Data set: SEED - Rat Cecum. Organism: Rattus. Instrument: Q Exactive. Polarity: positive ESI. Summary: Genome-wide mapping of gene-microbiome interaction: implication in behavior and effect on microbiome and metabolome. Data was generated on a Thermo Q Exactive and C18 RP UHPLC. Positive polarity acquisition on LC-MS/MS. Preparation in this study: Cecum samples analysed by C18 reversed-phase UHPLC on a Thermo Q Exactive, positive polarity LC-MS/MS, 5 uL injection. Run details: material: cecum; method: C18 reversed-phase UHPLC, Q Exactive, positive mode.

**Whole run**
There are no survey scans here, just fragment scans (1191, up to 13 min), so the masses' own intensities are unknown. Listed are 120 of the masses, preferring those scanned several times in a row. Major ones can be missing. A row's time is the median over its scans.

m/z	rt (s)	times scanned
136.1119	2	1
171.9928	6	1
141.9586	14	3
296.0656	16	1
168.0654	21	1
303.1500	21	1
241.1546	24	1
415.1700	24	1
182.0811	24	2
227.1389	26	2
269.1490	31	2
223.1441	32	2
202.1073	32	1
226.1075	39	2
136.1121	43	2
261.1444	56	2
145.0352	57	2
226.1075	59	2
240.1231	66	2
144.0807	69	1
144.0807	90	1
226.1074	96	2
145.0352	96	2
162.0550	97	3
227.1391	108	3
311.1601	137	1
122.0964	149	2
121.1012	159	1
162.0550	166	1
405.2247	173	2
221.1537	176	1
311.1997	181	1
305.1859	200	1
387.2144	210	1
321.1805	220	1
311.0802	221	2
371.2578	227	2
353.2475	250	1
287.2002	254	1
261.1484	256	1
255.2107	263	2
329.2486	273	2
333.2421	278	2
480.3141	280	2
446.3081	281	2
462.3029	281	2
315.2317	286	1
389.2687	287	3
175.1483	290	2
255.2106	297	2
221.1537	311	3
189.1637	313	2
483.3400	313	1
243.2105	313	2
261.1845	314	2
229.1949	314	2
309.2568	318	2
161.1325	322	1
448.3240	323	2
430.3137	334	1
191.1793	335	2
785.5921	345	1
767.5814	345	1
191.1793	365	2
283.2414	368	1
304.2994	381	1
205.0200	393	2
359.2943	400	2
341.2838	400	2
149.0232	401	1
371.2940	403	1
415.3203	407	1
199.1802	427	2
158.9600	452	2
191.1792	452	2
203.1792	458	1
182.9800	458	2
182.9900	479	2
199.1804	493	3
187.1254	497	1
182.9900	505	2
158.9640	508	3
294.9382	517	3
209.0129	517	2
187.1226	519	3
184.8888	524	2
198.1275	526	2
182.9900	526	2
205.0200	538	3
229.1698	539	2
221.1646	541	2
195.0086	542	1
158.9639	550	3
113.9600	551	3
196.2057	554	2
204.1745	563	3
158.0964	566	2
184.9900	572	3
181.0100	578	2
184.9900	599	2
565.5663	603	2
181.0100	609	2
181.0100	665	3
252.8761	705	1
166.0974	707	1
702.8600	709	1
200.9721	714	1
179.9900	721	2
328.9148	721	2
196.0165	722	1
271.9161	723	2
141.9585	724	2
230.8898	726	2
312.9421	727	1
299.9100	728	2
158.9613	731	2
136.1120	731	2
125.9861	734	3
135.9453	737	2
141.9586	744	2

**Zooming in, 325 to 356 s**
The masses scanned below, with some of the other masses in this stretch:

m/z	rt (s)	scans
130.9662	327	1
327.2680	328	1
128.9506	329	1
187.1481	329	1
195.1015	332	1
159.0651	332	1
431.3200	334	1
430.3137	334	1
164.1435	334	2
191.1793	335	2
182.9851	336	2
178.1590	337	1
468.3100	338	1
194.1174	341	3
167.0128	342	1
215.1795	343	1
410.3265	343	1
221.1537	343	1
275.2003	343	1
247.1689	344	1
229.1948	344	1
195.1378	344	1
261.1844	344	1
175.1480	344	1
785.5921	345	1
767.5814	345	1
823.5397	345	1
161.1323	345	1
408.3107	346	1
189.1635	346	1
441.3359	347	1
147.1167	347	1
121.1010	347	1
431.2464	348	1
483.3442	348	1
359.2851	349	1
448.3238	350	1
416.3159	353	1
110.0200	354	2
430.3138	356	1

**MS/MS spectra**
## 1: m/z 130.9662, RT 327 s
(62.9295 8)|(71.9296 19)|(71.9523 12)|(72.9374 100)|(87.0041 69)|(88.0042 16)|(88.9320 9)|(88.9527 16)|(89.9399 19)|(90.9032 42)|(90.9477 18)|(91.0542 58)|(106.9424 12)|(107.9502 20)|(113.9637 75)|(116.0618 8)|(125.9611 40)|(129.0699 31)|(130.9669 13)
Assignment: Likely inorganic or metal-containing ion.

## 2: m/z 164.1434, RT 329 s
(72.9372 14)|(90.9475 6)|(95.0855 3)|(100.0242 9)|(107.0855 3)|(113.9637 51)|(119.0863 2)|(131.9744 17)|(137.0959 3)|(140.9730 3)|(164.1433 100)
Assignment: Likely inorganic or metal-containing ion.

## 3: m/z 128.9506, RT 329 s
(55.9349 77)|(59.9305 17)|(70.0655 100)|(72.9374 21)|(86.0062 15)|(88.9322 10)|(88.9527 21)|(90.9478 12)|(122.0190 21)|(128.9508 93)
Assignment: Reads as iron adduct ion (FeC2H3NO2+). A better scan would help confirm this.

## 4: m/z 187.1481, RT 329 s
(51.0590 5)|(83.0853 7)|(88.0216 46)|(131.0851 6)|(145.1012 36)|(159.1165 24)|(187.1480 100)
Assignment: Composition C14H19+; not identified further.
Peak assignments: 83.0853 C6H11+ | 131.0851 C10H11+ | 145.1012 C11H13+ | 159.1165 C12H15+ | 187.1480 C14H19+ precursor

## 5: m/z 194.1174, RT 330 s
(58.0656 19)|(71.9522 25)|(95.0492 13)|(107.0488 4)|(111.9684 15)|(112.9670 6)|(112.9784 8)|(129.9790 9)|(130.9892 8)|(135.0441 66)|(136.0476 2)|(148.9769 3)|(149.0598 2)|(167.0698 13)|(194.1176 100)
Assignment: C11H16NO2+; most likely C11H16NO2 as [M]+. No structure assigned.
Peak assignments: 58.0656 C3H8N+ | 95.0492 C6H7O+ | 107.0488 C7H7O+ | 135.0441 C8H7O2+ | 194.1176 C11H16NO2+ precursor
Chance of each structure for C11H16NO2 [M]+: (4-carboxyphenyl)methyl-trimethylazanium, C[N+](C)(C)Cc1ccc(C(=O)O)cc1, p=48% | (3-carboxyphenyl)methyl-trimethylazanium, C[N+](C)(C)Cc1cccc(C(=O)O)c1, p=3% | none of these, p=49%

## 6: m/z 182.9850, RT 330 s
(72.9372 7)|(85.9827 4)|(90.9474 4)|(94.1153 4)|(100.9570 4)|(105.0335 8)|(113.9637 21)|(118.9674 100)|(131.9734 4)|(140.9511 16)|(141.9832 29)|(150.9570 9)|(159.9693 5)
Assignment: Likely inorganic or metal-containing ion.

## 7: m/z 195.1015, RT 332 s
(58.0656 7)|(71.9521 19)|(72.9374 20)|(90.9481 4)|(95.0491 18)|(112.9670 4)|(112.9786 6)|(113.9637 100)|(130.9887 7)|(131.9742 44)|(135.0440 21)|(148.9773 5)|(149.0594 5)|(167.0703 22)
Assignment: C11H15O3+; most likely C11H14O3 as [M+H]+. No structure assigned. Some main peaks are unassigned, so the spectrum may be mixed.

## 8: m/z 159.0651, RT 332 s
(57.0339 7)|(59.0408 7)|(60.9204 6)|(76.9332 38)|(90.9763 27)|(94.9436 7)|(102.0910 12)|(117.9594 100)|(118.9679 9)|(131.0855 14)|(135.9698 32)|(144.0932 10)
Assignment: Likely inorganic or metal-containing ion. A better scan would help confirm this.

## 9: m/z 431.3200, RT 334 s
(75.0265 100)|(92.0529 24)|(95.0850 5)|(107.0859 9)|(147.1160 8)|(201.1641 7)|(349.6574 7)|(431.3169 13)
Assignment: Fragments with one fitting formula: 107.0859 C8H11+, 95.0850 C7H11+. Candidate ion formulas, none certain: C25H43N4S+ 0.18.

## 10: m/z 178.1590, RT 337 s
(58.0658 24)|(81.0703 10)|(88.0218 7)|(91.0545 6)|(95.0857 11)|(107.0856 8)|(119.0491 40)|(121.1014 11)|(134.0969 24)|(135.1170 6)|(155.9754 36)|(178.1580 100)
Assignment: Tentative composition C12H20N+.
Peak assignments: 58.0658 C3H8N+ | 81.0703 C6H9+ | 91.0545 C7H7+ | 95.0857 C7H11+ | 107.0856 C8H11+ | 121.1014 C9H13+ | 134.0969 C9H12N+ | 135.1170 C10H15+ | 178.1580 C12H20N+ precursor

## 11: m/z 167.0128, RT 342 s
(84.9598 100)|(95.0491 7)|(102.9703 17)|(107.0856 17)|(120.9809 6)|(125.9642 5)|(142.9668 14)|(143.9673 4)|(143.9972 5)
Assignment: Likely inorganic or metal-containing ion.

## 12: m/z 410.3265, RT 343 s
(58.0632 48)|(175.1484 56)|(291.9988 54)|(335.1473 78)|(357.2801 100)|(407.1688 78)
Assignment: Composition C24H44NO4+; not identified further.

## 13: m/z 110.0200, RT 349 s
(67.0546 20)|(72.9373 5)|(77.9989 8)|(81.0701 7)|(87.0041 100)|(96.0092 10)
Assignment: Unknown.

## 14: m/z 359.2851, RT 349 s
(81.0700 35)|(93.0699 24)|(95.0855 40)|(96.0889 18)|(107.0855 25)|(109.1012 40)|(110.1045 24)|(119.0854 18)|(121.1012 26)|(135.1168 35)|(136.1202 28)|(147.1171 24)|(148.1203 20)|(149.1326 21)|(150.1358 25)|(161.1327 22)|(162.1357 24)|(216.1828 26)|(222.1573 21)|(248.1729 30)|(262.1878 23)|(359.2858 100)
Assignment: Tentative composition C24H37O2+. What was isolated is the M+2 isotope of that ion.

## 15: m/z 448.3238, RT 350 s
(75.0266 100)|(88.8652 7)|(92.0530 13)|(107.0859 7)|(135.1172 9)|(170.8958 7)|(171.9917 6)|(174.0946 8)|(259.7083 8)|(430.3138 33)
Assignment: Tentative composition C27H46NO2S+.
Peak assignments: 75.0266 C3H7S+ | 92.0530 C3H10NS+ | 107.0859 C8H11+ | 135.1172 C10H15+ | 174.0946 C8H16NOS+ | 430.3138 C27H44NOS+
Chance of each structure for C27H47NO3S [M+H-H2O]+: CSCCNC(=O)CCC(C)C1CCC2C3C(O)CC4CC(O)CCC4(C)C3CCC12C, p=41% | CSCCNC(=O)CCC(C)C1CCC2C3CCC4CC(O)CCC4(C)C3CC(O)C12C, p=5% | none of these, p=54%

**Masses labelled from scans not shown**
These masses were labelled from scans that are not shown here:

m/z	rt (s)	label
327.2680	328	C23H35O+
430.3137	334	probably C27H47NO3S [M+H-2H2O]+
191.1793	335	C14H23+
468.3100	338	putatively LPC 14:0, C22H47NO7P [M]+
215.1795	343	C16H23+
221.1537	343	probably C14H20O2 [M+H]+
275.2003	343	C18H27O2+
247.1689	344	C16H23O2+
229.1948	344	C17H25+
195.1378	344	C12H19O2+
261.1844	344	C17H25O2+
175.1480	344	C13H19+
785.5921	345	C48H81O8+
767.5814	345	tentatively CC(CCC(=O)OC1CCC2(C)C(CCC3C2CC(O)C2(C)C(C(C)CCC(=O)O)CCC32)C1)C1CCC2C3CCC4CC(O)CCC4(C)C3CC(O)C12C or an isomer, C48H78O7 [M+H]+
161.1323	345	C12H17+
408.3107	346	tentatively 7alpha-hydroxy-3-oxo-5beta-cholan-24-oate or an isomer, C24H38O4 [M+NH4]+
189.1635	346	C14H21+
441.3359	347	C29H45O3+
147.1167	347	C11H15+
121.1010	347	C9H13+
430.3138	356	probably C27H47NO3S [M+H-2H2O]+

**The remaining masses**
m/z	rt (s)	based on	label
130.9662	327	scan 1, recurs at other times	probably an inorganic or metal-containing ion (perhaps background, or a peak's tail)
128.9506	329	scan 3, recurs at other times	probably an iron adduct ion (perhaps background, or a peak's tail)
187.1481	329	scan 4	C14H19+
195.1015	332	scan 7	probably C11H14O3 [M+H]+ (the spectrum may be mixed)
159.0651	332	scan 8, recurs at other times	probably an inorganic or metal-containing ion (perhaps background, or a peak's tail)
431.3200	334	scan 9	unassigned
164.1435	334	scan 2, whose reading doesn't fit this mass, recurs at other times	unassigned (perhaps background, or a peak's tail)
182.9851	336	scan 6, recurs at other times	probably an inorganic or metal-containing ion (perhaps background, or a peak's tail)
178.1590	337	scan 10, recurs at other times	tentatively C12H20N+ (perhaps background, or a peak's tail)
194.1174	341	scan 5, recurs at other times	probably C11H16NO2 [M]+ (perhaps background, or a peak's tail)
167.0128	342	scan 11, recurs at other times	probably an inorganic or metal-containing ion (perhaps background, or a peak's tail)
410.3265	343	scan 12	probably C24H44NO4+
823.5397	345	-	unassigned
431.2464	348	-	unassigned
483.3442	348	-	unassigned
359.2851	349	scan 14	perhaps an isotope peak of C24H37O2+
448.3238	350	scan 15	tentatively C27H46NO2S+
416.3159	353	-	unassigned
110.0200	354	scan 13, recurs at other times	unassigned (perhaps background, or a peak's tail)